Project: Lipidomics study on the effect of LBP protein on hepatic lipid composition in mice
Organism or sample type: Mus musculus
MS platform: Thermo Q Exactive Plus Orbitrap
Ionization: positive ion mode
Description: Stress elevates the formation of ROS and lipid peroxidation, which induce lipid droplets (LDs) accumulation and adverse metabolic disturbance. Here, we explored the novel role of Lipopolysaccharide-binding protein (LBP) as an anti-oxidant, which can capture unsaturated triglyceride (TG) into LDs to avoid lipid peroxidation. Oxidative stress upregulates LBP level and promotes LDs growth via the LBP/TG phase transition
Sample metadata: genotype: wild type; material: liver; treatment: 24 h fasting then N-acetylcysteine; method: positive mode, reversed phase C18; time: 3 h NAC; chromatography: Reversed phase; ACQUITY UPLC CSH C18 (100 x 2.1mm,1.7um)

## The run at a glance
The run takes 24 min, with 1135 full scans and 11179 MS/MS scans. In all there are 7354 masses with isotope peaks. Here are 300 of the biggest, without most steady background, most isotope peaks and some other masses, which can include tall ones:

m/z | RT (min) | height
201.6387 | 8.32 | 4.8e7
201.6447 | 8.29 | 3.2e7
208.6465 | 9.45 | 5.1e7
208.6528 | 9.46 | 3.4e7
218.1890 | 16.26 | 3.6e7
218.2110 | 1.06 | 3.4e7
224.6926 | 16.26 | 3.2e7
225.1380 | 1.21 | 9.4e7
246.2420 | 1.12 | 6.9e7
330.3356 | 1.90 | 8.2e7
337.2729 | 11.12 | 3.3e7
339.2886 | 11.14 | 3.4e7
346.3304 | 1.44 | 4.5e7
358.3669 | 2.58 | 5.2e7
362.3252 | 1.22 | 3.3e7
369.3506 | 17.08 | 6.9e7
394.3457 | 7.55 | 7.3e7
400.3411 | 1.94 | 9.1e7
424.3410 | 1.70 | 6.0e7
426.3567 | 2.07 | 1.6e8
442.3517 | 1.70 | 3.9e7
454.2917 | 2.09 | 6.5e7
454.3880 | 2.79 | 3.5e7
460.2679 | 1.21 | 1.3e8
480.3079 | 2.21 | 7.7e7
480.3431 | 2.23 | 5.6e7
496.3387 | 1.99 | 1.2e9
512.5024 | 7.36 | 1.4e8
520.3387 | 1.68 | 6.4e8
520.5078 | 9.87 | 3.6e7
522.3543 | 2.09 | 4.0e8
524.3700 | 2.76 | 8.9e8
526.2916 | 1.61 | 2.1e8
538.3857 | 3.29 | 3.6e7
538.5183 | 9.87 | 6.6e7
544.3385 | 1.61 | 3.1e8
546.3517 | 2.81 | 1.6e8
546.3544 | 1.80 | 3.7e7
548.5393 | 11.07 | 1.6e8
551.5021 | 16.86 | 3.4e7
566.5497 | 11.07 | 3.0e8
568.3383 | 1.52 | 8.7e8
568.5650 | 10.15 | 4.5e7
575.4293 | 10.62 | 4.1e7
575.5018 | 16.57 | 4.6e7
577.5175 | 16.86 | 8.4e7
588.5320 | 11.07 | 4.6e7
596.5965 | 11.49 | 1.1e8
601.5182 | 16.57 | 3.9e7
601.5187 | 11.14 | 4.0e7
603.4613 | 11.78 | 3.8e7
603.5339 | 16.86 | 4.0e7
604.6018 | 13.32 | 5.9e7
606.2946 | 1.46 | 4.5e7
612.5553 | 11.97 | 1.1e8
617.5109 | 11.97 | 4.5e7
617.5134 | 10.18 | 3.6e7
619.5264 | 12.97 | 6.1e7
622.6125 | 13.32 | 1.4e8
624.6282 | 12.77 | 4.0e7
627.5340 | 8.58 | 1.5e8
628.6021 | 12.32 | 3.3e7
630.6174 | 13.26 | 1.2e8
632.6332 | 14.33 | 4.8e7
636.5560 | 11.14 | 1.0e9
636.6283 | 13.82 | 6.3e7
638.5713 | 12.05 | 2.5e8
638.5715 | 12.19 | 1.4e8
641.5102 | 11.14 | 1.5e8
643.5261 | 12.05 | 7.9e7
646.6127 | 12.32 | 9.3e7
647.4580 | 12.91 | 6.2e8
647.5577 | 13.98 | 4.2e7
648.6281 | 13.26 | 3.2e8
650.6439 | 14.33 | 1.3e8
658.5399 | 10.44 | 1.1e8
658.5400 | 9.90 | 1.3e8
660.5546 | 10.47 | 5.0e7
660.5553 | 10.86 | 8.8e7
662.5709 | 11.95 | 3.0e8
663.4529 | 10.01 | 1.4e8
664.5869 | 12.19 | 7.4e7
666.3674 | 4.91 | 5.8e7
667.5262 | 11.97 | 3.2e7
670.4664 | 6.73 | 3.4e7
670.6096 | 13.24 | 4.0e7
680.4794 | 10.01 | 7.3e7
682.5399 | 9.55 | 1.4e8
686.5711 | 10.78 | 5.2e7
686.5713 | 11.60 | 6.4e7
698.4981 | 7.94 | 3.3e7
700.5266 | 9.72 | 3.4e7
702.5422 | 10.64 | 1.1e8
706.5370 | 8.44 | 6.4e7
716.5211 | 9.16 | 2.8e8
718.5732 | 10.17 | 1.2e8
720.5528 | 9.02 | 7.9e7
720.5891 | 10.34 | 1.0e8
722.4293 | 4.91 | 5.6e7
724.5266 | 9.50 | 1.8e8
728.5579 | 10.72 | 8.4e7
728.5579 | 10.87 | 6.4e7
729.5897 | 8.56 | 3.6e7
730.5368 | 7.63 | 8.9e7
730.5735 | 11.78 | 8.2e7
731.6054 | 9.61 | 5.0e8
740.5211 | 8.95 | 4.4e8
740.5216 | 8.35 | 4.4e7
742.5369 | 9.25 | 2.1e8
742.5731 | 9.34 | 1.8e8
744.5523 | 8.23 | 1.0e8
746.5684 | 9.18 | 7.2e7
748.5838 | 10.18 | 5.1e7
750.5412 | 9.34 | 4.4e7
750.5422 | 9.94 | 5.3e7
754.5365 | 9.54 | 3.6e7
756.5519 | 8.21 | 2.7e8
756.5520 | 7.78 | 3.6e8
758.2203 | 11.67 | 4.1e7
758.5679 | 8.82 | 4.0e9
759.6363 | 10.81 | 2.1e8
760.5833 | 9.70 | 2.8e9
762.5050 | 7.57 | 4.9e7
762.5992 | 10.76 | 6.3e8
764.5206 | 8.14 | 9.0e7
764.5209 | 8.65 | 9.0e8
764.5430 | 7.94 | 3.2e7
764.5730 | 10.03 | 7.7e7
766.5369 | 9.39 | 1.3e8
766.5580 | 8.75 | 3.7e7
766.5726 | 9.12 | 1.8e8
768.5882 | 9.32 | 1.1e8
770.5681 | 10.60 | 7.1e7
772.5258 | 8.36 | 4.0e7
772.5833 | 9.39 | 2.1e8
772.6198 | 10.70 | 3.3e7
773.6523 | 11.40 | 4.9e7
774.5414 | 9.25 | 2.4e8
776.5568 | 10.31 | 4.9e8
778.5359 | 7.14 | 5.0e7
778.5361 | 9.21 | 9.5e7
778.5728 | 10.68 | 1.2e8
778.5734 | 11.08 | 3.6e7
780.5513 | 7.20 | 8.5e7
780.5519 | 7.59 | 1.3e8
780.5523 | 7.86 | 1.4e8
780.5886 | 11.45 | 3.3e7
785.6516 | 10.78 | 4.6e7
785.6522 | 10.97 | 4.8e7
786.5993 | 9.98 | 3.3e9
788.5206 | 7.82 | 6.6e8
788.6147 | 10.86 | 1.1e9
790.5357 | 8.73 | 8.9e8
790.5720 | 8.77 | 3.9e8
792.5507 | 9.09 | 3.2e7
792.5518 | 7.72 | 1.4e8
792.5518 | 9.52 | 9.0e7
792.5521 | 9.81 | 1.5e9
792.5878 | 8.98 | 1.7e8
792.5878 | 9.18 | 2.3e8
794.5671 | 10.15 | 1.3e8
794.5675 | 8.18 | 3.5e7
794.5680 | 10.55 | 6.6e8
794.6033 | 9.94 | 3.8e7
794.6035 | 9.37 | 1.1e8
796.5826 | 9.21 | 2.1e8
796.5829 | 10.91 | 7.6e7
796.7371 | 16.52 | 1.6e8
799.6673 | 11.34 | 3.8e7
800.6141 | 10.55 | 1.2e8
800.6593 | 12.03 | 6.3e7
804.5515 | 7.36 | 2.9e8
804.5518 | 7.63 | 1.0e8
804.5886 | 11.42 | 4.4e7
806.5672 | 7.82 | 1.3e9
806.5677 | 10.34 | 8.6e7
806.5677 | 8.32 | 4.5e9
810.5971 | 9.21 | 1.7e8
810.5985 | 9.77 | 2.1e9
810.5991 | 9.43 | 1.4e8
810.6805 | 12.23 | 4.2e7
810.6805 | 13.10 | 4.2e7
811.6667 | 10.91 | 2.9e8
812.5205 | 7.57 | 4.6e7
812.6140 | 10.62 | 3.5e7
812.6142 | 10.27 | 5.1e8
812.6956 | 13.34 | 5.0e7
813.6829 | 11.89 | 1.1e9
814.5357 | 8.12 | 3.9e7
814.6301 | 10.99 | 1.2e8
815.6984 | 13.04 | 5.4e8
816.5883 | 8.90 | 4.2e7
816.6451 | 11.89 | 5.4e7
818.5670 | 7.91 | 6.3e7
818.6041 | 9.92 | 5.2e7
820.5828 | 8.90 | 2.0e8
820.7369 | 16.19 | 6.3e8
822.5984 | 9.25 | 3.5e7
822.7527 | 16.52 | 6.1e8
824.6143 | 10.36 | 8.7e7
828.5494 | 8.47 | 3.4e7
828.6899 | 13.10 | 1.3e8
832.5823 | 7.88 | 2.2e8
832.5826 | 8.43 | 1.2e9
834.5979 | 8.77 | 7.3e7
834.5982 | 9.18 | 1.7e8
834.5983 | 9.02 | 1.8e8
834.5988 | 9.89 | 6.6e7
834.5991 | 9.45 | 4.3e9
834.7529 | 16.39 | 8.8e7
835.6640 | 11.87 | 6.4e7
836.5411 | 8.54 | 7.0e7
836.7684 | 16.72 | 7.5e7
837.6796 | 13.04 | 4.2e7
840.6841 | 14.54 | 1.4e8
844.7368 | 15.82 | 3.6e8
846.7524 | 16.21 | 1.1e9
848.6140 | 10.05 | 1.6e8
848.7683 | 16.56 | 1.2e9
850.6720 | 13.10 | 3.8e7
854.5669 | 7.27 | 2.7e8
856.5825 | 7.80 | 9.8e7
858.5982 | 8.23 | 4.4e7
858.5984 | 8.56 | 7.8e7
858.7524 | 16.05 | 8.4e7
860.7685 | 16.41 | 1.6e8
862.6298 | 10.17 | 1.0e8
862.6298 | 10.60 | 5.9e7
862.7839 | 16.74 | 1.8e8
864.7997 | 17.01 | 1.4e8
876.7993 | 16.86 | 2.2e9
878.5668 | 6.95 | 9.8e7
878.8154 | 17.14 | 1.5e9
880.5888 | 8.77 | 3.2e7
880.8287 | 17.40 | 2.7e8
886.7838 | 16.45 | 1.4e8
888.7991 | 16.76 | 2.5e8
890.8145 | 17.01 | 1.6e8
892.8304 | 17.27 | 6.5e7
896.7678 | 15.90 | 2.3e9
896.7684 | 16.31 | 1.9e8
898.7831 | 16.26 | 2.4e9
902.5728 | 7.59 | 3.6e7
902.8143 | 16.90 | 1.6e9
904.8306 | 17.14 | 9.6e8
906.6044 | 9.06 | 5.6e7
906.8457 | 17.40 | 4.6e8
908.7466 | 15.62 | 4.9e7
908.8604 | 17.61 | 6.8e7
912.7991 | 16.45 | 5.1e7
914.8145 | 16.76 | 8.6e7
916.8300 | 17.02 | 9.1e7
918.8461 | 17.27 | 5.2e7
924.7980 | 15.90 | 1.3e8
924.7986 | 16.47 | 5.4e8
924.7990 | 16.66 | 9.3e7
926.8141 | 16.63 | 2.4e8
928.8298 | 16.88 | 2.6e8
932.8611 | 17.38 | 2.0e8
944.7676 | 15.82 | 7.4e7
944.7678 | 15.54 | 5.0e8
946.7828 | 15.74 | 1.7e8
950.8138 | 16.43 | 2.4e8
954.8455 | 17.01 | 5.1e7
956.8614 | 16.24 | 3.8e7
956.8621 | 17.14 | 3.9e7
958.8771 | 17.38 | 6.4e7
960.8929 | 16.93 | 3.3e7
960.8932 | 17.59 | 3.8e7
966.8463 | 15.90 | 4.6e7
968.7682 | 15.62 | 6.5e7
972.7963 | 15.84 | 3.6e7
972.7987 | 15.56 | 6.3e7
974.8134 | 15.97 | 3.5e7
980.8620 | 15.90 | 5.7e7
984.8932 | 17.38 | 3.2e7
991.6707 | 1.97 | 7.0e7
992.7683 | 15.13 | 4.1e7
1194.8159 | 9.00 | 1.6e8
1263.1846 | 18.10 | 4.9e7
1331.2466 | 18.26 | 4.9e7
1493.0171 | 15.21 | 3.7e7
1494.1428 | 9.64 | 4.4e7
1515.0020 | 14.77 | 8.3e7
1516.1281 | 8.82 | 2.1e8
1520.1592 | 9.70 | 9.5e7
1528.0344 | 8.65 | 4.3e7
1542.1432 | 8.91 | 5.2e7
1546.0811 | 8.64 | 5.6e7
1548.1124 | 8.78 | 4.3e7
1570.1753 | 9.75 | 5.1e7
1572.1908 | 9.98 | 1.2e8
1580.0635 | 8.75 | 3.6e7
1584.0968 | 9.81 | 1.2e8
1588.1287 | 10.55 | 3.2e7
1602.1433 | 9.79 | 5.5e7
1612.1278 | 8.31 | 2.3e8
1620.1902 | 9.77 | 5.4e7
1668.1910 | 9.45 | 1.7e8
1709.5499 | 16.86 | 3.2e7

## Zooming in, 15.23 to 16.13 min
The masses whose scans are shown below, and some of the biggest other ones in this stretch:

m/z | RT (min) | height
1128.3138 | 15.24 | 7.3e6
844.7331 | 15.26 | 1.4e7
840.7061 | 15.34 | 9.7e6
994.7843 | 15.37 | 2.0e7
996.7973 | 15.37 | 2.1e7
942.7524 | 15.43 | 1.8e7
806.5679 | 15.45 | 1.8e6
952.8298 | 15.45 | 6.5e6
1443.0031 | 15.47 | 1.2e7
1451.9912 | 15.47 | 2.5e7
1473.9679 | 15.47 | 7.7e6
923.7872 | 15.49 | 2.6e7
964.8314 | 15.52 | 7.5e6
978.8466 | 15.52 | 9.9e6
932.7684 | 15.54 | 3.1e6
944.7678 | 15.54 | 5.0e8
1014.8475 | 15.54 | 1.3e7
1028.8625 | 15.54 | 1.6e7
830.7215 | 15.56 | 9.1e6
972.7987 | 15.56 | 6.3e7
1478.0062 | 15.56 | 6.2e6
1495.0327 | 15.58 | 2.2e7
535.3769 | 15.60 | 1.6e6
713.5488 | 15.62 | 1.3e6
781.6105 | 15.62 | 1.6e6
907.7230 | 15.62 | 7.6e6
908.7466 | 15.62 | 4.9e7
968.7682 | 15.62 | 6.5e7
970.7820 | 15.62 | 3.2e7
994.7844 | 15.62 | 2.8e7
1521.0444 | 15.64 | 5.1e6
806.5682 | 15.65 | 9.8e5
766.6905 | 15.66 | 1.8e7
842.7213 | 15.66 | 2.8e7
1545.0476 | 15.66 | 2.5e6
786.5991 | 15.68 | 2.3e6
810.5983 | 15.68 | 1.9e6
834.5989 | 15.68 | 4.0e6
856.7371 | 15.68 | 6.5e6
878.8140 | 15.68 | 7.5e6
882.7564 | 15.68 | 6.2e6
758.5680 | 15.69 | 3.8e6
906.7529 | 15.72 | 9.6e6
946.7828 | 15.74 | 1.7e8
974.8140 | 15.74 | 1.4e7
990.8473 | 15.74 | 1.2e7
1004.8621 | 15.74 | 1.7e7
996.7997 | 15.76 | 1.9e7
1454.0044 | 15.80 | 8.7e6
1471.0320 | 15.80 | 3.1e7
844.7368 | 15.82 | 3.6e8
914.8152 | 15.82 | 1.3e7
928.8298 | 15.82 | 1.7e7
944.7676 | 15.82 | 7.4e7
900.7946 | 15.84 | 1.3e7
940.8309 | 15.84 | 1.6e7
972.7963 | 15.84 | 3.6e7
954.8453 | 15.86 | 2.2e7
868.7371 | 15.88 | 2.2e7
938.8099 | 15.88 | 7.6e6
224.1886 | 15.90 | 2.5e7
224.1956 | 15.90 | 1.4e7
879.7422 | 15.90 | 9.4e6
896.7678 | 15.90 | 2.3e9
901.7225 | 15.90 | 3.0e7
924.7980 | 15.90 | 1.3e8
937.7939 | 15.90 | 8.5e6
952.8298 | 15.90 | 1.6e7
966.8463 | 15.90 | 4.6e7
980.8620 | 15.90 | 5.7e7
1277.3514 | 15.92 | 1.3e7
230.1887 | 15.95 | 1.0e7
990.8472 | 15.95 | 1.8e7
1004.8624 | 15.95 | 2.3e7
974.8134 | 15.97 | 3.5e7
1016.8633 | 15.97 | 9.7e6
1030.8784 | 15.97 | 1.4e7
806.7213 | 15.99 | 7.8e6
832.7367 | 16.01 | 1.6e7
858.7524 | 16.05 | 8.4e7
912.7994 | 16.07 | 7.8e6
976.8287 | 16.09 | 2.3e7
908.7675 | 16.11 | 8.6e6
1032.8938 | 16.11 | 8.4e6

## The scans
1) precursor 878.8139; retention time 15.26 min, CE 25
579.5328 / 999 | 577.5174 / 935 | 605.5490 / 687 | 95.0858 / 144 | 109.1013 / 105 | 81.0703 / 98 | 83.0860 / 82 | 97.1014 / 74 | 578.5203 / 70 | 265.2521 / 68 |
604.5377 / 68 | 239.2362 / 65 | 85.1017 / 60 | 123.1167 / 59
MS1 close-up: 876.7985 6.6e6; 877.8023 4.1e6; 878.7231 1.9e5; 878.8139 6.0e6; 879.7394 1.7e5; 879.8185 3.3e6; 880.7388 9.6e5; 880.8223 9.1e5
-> [M+NH4]+ of TG 52:1, C55H104O6 (rule-based lipid annotation).
Annotated peaks: 81.0703 = C6H9+; 83.0860 = C6H11+; 85.1017 = C6H13+; 95.0858 = C7H11+; 97.1014 = C7H13+; 109.1013 = C8H13+; 123.1167 = C9H15+; 265.2521 = C18H33O+; 605.5490 = C39H73O4+

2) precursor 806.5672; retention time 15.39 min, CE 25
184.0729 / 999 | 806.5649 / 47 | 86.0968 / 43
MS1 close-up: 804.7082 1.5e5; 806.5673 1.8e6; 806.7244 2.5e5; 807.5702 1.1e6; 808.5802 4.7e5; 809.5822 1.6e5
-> Lipid PC 38:6 (C46H80NO8P, [M+H]+); chains and positions are not fixed. (p = 0.97).
Annotated peaks: 86.0968 = C5H12N+; 184.0729 = C5H15NO4P+; 806.5649 = C46H81NO8P+ (precursor)

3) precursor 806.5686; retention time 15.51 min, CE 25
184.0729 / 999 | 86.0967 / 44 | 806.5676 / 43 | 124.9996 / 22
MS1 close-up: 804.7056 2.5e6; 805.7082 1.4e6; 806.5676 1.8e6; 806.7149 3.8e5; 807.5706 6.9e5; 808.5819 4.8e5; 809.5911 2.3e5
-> Lipid PC 38:6 (C46H80NO8P, [M+H]+); chains and positions are not fixed. (p = 0.97).
Annotated peaks: 86.0967 = C5H12N+; 184.0729 = C5H15NO4P+; 806.5676 = C46H81NO8P+ (precursor)

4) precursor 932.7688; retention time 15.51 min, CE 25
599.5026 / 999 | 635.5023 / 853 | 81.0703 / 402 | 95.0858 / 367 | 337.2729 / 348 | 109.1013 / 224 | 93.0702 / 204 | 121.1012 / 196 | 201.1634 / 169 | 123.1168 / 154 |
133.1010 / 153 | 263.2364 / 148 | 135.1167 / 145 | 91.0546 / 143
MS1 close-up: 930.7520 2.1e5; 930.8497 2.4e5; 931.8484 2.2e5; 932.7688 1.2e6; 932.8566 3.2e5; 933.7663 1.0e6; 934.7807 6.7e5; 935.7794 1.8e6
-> [M+NH4]+ of TG 57:9, C60H98O6 (rule-based lipid annotation).
Annotated peaks: 81.0703 = C6H9+; 91.0546 = C7H7+; 93.0702 = C7H9+; 95.0858 = C7H11+; 109.1013 = C8H13+; 121.1012 = C9H13+; 123.1168 = C9H15+; 133.1010 = C10H13+; 135.1167 = C10H15+; 201.1634 = C15H21+; 263.2364 = C18H31O+; 337.2729 = C21H37O3+; 599.5026 = C39H67O4+; 635.5023 = C42H67O4+

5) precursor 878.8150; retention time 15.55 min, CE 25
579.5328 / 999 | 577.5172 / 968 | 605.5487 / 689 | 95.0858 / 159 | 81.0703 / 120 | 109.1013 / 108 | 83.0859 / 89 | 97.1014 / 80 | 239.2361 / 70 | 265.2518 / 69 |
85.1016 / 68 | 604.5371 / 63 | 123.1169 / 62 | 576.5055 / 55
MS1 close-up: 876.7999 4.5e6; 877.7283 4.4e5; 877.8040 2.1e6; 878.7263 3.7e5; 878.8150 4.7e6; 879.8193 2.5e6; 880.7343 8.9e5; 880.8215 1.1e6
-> triacylglycerol; TG 52:1; C55H104O6; [M+NH4]+. Sum composition; the individual chains are not resolved.
Annotated peaks: 81.0703 = C6H9+; 83.0859 = C6H11+; 85.1016 = C6H13+; 95.0858 = C7H11+; 97.1014 = C7H13+; 109.1013 = C8H13+; 123.1169 = C9H15+; 605.5487 = C39H73O4+

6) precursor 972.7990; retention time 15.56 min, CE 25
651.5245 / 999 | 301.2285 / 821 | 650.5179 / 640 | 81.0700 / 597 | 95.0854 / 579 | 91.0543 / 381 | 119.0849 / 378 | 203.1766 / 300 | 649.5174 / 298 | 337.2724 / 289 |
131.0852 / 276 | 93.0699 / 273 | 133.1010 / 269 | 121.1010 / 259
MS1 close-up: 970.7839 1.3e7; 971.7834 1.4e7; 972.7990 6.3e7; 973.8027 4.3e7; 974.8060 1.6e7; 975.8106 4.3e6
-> Composition C63H106NO6+; not identified further. (p = 1.00).
Annotated peaks: 81.0700 = C6H9+; 91.0543 = C7H7+; 93.0699 = C7H9+; 95.0854 = C7H11+; 119.0849 = C9H11+; 121.1010 = C9H13+; 131.0852 = C10H11+; 133.1010 = C10H13+; 649.5174 = C43H69O4+; 650.5179 = C42H68NO4+; 651.5245 = C42H69NO4+•

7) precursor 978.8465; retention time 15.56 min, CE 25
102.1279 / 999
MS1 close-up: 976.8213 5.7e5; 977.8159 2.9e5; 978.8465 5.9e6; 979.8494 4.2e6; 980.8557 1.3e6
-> Composition C63H112NO6+; not identified further. (p = 0.92).
Annotated peaks: 102.1279 = C6H16N+

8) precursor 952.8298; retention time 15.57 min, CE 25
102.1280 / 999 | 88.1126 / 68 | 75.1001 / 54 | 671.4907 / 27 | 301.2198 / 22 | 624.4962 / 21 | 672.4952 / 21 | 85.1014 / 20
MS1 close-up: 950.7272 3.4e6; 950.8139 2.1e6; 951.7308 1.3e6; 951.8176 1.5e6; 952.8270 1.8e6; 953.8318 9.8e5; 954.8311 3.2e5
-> Composition C61H110NO6+; not identified further. (p = 0.91)

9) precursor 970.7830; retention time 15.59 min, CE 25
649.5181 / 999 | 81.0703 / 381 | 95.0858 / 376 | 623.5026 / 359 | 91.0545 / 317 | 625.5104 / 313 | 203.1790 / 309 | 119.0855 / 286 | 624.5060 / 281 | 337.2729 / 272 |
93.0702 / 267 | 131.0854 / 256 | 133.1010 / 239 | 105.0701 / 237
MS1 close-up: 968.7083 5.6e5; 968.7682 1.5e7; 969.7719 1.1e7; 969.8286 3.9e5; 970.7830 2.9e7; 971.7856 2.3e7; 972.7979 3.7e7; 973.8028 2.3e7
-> Composition C63H104NO6+; not identified further. (p = 1.00).
Annotated peaks: 81.0703 = C6H9+; 91.0545 = C7H7+; 93.0702 = C7H9+; 95.0858 = C7H11+; 105.0701 = C8H9+; 119.0855 = C9H11+; 131.0854 = C10H11+; 133.1010 = C10H13+; 203.1790 = C15H23+; 337.2729 = C21H37O3+; 623.5026 = C41H67O4+; 625.5104 = C40H67NO4+•; 649.5181 = C43H69O4+

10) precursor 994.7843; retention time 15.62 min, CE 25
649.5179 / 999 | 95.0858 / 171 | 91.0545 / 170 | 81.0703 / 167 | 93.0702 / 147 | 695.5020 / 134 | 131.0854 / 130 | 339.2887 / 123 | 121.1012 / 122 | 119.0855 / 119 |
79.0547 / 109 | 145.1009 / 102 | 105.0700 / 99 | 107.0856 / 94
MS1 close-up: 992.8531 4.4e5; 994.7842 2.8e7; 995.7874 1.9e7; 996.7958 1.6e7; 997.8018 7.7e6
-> triacylglycerol; TG 62:13; C65H100O6; [M+NH4]+.
Annotated peaks: 79.0547 = C6H7+; 81.0703 = C6H9+; 91.0545 = C7H7+; 93.0702 = C7H9+; 95.0858 = C7H11+; 105.0700 = C8H9+; 107.0856 = C8H11+; 119.0855 = C9H11+; 121.1012 = C9H13+; 131.0854 = C10H11+; 145.1009 = C11H13+; 339.2887 = C21H39O3+; 649.5179 = C43H69O4+; 695.5020 = C47H67O4+

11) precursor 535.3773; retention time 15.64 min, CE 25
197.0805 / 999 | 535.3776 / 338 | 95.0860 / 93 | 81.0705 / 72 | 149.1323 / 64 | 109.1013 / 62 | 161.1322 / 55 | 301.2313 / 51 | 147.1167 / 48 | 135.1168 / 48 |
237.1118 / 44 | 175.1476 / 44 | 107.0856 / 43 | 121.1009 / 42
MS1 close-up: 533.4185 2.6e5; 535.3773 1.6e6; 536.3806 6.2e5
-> Tentative composition C35H51O4+. (p = 0.59).
Annotated peaks: 81.0705 = C6H9+; 95.0860 = C7H11+; 107.0856 = C8H11+; 109.1013 = C8H13+; 121.1009 = C9H13+; 135.1168 = C10H15+; 147.1167 = C11H15+; 149.1323 = C11H17+; 161.1322 = C12H17+; 175.1476 = C13H19+; 197.0805 = C10H13O4+; 237.1118 = C13H17O4+; 535.3776 = C35H51O4+ (precursor)

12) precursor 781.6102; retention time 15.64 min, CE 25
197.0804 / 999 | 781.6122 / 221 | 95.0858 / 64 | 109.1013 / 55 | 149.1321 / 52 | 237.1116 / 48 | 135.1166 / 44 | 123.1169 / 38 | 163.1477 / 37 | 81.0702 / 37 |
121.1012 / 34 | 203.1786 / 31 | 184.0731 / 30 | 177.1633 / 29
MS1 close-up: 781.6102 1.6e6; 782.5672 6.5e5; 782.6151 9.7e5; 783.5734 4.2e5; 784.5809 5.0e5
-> By mass alone: 149.1321 C11H17+, 109.1013 C8H13+, 95.0858 C7H11+. No formula scored well. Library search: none.

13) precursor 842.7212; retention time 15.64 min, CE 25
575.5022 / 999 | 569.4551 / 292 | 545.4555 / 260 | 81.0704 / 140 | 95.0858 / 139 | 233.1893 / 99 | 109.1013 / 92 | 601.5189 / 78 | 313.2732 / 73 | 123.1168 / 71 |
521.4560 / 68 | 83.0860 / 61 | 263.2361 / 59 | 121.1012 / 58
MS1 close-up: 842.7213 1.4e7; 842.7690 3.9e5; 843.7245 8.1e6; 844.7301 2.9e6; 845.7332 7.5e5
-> [M+NH4]+ of TG 50:5, C53H92O6 (rule-based lipid annotation).
Annotated peaks: 81.0704 = C6H9+; 83.0860 = C6H11+; 95.0858 = C7H11+; 109.1013 = C8H13+; 121.1012 = C9H13+; 123.1168 = C9H15+; 233.1893 = C16H25O+; 313.2732 = C19H37O3+; 521.4560 = C33H61O4+; 545.4555 = C35H61O4+; 569.4551 = C37H61O4+; 575.5022 = C37H67O4+; 601.5189 = C39H69O4+

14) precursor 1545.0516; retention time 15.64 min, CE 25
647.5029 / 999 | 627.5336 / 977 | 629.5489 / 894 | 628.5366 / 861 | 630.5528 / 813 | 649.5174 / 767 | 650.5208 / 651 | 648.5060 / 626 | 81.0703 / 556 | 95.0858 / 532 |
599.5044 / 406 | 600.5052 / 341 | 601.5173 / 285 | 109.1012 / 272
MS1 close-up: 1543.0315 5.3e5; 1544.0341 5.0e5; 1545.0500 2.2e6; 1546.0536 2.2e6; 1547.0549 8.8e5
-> Tentative composition C87H152NO17P2+. Much of the strong signal is not assigned to this ion.

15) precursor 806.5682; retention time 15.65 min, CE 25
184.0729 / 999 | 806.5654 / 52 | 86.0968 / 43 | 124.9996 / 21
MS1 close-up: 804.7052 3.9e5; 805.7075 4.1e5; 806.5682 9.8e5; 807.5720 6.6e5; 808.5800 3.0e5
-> Lipid PC 38:6 (C46H80NO8P, [M+H]+); chains and positions are not fixed. (p = 0.97).
Annotated peaks: 86.0968 = C5H12N+; 184.0729 = C5H15NO4P+; 806.5654 = C46H81NO8P+ (precursor)

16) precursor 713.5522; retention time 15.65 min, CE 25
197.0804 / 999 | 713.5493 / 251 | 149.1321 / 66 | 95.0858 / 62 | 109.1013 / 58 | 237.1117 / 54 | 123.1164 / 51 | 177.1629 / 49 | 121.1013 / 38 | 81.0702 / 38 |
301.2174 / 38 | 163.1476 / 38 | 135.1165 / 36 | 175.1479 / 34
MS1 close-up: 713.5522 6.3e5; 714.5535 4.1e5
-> Tentative composition C48H73O4+. (p = 0.55).
Annotated peaks: 95.0858 = C7H11+; 109.1013 = C8H13+; 123.1164 = C9H15+; 149.1321 = C11H17+; 197.0804 = C10H13O4+; 237.1117 = C13H17O4+; 713.5493 = C48H73O4+ (precursor)

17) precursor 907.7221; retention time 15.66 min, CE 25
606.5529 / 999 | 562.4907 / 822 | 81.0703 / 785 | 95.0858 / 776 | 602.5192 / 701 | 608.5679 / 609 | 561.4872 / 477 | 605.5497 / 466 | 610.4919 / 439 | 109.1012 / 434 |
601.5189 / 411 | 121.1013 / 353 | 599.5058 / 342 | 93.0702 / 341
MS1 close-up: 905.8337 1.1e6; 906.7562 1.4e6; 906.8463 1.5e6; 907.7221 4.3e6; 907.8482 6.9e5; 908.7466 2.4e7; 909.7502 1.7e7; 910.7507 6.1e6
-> By mass alone: 121.1013 C9H13+, 109.1012 C8H13+, 95.0858 C7H11+, 93.0702 C7H9+, 81.0703 C6H9+. No formula scored well. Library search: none.

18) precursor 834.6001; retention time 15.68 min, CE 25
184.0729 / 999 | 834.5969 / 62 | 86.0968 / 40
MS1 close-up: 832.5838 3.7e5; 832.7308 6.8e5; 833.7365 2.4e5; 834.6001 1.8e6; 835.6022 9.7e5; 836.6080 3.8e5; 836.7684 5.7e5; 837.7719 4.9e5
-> C48H85NO8P+; most likely C48H84NO8P as [M+H]+. No structure assigned. (p = 1.00).
Annotated peaks: 86.0968 = C5H12N+; 184.0729 = C5H15NO4P+; 834.5969 = C48H85NO8P+ (precursor)

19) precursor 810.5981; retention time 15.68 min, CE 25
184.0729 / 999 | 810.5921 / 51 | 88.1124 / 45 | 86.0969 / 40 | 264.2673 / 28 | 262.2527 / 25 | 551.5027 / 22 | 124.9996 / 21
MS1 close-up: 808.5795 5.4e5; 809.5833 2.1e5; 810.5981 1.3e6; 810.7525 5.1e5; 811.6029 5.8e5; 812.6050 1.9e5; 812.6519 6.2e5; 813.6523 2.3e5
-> [M+H]+ of PC 38:4, C46H84NO8P (rule-based lipid annotation).
Annotated peaks: 88.1124 = C5H14N+; 184.0729 = C5H15NO4P+

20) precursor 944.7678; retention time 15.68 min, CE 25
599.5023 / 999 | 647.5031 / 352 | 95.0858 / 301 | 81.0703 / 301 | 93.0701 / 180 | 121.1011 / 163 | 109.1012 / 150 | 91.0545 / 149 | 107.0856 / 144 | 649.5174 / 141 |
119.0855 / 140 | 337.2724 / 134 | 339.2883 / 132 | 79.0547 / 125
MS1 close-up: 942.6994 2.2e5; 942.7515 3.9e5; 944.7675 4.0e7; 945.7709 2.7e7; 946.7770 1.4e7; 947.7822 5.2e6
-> Lipid: TG 58:10 (C61H98O6, [M+NH4]+).
Annotated peaks: 79.0547 = C6H7+; 81.0703 = C6H9+; 91.0545 = C7H7+; 93.0701 = C7H9+; 95.0858 = C7H11+; 107.0856 = C8H11+; 109.1012 = C8H13+; 119.0855 = C9H11+; 121.1011 = C9H13+; 599.5023 = C39H67O4+; 647.5031 = C43H67O4+; 649.5174 = C43H69O4+

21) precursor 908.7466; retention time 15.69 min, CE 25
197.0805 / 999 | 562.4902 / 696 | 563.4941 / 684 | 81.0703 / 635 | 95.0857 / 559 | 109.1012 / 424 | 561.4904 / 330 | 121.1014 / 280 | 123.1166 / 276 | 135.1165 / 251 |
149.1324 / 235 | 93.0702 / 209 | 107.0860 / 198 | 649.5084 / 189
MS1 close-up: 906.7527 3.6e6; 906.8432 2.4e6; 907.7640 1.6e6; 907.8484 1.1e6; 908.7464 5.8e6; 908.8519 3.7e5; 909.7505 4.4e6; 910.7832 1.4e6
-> By mass alone: 149.1324 C11H17+, 135.1165 C10H15+, 123.1166 C9H15+, 121.1014 C9H13+, 109.1012 C8H13+, 107.0860 C8H11+, 95.0857 C7H11+, 93.0702 C7H9+, 81.0703 C6H9+. No formula scored well. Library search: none.

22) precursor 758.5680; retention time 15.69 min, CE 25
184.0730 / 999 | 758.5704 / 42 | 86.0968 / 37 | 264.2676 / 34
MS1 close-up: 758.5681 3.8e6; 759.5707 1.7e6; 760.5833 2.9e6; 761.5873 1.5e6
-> Lipid PC 34:2 (C42H80NO8P, [M+H]+); chains and positions are not fixed. (p = 0.99).
Annotated peaks: 184.0730 = C5H15NO4P+; 758.5704 = C42H81NO8P+ (precursor)

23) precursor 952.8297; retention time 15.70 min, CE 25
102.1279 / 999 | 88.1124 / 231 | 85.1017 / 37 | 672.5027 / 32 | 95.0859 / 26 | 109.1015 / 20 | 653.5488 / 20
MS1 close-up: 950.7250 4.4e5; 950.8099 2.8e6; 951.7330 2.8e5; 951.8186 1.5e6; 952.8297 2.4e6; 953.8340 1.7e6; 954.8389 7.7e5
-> Composition C61H110NO6+; not identified further. (p = 0.91)

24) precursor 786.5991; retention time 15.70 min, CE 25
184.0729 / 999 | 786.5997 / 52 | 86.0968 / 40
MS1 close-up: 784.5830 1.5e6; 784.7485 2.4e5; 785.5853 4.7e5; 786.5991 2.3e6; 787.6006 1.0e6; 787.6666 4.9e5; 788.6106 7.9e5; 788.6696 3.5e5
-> Level 3: PC 36:2 | C44H84NO8P | [M+H]+.
Annotated peaks: 184.0729 = C5H15NO4P+; 786.5997 = C44H85NO8P+ (precursor)

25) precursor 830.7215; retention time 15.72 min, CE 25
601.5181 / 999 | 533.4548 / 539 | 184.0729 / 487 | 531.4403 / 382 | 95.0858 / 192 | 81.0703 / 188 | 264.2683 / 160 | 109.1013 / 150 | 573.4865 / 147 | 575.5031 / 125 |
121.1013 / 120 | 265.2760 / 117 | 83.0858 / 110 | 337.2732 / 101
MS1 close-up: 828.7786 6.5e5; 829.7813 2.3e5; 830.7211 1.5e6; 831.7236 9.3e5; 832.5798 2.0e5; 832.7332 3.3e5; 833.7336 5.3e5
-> [M+NH4]+ of TG 49:4, C52H92O6 (rule-based lipid annotation).
Annotated peaks: 81.0703 = C6H9+; 83.0858 = C6H11+; 95.0858 = C7H11+; 109.1013 = C8H13+; 121.1013 = C9H13+; 264.2683 = C18H34N+; 337.2732 = C21H37O3+; 531.4403 = C34H59O4+; 573.4865 = C37H65O4+; 575.5031 = C37H67O4+; 601.5181 = C39H69O4+

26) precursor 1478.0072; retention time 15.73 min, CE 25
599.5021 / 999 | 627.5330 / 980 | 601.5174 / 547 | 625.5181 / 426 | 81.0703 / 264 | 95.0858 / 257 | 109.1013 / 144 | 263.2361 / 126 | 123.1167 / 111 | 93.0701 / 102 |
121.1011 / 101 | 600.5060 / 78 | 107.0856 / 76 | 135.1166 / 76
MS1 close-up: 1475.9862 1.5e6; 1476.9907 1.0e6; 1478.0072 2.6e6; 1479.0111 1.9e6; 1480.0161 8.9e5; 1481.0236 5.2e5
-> Tentative composition C83H147O17P2+. Much of the strong signal is not assigned to this ion.

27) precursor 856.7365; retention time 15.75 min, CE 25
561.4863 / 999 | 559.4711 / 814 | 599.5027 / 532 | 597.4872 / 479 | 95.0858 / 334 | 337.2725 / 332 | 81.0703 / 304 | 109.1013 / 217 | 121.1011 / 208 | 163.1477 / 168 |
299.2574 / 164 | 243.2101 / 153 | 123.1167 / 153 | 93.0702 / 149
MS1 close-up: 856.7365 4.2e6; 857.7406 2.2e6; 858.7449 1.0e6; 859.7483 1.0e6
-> Level 3: TG 51:5 | C54H94O6 | [M+NH4]+. Sum composition; the individual chains are not resolved.
Annotated peaks: 81.0703 = C6H9+; 93.0702 = C7H9+; 95.0858 = C7H11+; 109.1013 = C8H13+; 121.1011 = C9H13+; 123.1167 = C9H15+; 163.1477 = C12H19+; 243.2101 = C18H27+; 299.2574 = C18H35O3+; 559.4711 = C36H63O4+; 561.4863 = C36H65O4+; 597.4872 = C39H65O4+; 599.5027 = C39H67O4+

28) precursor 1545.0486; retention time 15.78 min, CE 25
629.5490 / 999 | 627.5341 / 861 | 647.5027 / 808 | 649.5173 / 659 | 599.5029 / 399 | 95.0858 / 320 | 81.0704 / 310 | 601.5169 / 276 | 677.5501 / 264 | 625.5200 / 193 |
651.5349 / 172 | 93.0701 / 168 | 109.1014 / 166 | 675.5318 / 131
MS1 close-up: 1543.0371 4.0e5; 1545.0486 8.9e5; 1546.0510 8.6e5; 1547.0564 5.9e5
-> Tentative composition C87H152NO17P2+. Much of the strong signal is not assigned to this ion.

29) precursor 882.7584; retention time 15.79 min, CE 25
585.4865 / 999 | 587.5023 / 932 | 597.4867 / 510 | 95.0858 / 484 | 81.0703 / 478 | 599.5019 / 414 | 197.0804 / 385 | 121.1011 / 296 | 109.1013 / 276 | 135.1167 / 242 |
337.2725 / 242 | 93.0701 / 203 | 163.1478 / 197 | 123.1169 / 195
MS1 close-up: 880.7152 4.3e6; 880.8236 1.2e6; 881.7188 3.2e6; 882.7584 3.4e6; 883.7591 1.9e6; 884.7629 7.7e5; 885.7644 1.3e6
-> Tentative composition C56H100NO6+.
Annotated peaks: 81.0703 = C6H9+; 93.0701 = C7H9+; 95.0858 = C7H11+; 109.1013 = C8H13+; 121.1011 = C9H13+; 123.1169 = C9H15+; 135.1167 = C10H15+; 163.1478 = C12H19+; 197.0804 = C10H13O4+; 585.4865 = C38H65O4+; 587.5023 = C38H67O4+; 597.4867 = C39H65O4+; 599.5019 = C39H67O4+

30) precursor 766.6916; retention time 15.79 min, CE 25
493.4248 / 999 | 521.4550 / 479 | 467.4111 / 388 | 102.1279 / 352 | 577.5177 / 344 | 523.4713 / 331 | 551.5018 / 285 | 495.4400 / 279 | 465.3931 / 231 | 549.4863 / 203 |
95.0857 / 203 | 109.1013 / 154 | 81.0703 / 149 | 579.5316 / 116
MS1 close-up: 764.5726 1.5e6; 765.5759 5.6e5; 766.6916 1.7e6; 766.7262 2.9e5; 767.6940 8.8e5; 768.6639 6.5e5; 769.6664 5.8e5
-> Composition C47H92NO6+; not identified further. (p = 1.00).
Annotated peaks: 81.0703 = C6H9+; 95.0857 = C7H11+; 109.1013 = C8H13+; 465.3931 = C29H53O4+; 467.4111 = C29H55O4+; 493.4248 = C31H57O4+; 495.4400 = C31H59O4+; 523.4713 = C33H63O4+; 549.4863 = C35H65O4+; 577.5177 = C37H69O4+

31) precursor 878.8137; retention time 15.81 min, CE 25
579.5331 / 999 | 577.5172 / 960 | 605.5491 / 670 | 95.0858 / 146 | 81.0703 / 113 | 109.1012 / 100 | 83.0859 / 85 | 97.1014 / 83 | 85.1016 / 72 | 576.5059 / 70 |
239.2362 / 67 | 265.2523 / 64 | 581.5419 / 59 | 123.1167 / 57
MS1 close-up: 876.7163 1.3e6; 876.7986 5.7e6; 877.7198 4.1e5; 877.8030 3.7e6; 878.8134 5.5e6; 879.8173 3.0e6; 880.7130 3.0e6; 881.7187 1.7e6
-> [M+NH4]+ of TG 52:1, C55H104O6 (rule-based lipid annotation). Sum composition; the individual chains are not resolved.
Annotated peaks: 81.0703 = C6H9+; 83.0859 = C6H11+; 85.1016 = C6H13+; 95.0858 = C7H11+; 97.1014 = C7H13+; 109.1012 = C8H13+; 123.1167 = C9H15+; 265.2523 = C18H33O+; 579.5331 = C37H71O4+; 605.5491 = C39H73O4+

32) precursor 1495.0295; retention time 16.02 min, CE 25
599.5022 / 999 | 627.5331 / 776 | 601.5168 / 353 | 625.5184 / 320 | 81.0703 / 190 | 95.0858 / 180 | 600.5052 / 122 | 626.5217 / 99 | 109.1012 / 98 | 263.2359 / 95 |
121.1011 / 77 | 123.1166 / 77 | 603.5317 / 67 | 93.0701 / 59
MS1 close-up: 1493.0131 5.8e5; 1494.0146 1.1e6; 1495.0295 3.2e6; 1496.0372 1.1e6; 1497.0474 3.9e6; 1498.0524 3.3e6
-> Tentative composition C83H150NO17P2+. Much of the strong signal is not assigned to this ion.

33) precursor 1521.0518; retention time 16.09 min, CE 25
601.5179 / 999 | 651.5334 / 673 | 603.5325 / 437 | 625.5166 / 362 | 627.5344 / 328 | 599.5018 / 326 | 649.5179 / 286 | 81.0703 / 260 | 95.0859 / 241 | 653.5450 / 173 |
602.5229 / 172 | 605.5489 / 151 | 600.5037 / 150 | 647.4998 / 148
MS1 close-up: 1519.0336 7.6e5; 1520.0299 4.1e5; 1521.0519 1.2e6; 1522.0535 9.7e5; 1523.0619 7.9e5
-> Tentative composition C85H152NO17P2+. Much of the strong signal is not assigned to this ion.

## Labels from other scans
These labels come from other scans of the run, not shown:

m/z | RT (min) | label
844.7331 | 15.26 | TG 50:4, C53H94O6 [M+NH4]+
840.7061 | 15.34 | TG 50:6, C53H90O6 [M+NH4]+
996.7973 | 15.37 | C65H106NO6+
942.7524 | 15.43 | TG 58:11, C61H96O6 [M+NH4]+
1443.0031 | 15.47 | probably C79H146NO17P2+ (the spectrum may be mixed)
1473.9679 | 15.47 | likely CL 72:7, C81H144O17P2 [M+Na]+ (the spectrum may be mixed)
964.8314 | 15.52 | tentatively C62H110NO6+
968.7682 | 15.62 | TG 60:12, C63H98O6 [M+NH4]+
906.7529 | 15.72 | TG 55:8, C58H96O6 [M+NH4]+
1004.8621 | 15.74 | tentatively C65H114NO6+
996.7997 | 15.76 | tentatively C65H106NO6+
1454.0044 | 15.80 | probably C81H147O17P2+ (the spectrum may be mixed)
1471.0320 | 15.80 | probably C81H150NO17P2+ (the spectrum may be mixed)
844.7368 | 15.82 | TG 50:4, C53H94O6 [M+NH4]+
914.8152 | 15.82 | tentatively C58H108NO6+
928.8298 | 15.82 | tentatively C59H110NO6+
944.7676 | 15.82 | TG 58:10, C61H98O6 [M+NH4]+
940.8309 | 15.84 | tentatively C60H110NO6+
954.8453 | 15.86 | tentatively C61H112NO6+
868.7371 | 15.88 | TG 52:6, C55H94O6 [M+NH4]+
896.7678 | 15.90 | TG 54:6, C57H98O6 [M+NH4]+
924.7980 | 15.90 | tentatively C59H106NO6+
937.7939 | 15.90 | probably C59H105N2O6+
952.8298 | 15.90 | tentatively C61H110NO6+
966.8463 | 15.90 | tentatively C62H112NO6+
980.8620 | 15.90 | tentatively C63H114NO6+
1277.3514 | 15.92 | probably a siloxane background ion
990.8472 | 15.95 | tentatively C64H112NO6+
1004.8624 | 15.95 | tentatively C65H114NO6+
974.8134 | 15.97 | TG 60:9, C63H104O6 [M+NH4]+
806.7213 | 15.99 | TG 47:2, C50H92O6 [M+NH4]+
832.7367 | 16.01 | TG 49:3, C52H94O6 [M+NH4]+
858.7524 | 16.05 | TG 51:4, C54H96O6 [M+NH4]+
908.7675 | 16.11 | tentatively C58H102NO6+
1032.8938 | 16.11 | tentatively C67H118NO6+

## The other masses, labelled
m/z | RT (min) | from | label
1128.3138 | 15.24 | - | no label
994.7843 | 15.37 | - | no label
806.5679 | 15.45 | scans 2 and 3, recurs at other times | PC 38:6, C46H80NO8P [M+H]+ (perhaps background, or a peak's tail)
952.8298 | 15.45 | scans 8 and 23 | C61H110NO6+
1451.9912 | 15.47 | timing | probably [M+H]+ of the molecule that gives 1473.9679 (likely CL 72:7)
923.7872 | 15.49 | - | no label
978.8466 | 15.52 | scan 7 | C63H112NO6+
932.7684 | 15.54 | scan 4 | TG 57:9, C60H98O6 [M+NH4]+
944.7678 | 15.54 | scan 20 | TG 58:10, C61H98O6 [M+NH4]+
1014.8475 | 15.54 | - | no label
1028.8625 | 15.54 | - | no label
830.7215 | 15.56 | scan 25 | TG 49:4, C52H92O6 [M+NH4]+
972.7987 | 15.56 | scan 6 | C63H106NO6+
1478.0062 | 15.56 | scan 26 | tentatively C83H147O17P2+ (the spectrum may be mixed)
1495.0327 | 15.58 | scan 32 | tentatively C83H150NO17P2+ (the spectrum may be mixed)
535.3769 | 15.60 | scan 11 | tentatively C35H51O4+
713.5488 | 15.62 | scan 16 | tentatively C48H73O4+
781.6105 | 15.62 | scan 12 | no label
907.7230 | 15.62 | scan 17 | no label
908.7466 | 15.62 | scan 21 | no label
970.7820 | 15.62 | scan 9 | C63H104NO6+
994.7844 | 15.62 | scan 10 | TG 62:13, C65H100O6 [M+NH4]+
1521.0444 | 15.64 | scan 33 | tentatively C85H152NO17P2+ (the spectrum may be mixed)
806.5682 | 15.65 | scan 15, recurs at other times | PC 38:6, C46H80NO8P [M+H]+ (perhaps background, or a peak's tail)
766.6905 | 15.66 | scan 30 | C47H92NO6+
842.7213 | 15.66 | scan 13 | TG 50:5, C53H92O6 [M+NH4]+
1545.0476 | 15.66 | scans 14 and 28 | tentatively C87H152NO17P2+ (the spectrum may be mixed)
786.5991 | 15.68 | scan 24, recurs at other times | PC 36:2, C44H84NO8P [M+H]+ (perhaps background, or a peak's tail)
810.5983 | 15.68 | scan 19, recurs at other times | PC 38:4, C46H84NO8P [M+H]+ (perhaps background, or a peak's tail)
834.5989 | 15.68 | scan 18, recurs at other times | probably C48H84NO8P [M+H]+ (perhaps background, or a peak's tail)
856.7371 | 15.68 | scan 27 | TG 51:5, C54H94O6 [M+NH4]+
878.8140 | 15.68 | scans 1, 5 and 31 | TG 52:1, C55H104O6 [M+NH4]+
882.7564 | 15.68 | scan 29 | tentatively C56H100NO6+
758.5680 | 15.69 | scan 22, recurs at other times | PC 34:2, C42H80NO8P [M+H]+ (perhaps background, or a peak's tail)
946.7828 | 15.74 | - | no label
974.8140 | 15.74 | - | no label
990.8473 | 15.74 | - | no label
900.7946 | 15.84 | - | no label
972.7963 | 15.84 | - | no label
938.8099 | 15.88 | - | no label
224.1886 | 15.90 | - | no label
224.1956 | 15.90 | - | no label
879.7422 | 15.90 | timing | probably [M+H]+ of the molecule that gives 896.7678 (TG 54:6)
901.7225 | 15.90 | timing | probably [M+Na]+ of the molecule that gives 896.7678 (TG 54:6)
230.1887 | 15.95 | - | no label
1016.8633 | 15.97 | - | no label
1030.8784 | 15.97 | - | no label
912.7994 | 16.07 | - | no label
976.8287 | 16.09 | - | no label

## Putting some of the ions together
- At 15.47 min, 2 masses probably come from one molecule, likely CL 72:7 (C81H144O17P2): 1473.9679 [M+Na]+ and 1451.9912 [M+H]+.
- At 15.90 min, 3 masses probably come from one molecule, TG 54:6 (C57H98O6): 896.7678 [M+NH4]+, 879.7422 [M+H]+ and 901.7225 [M+Na]+.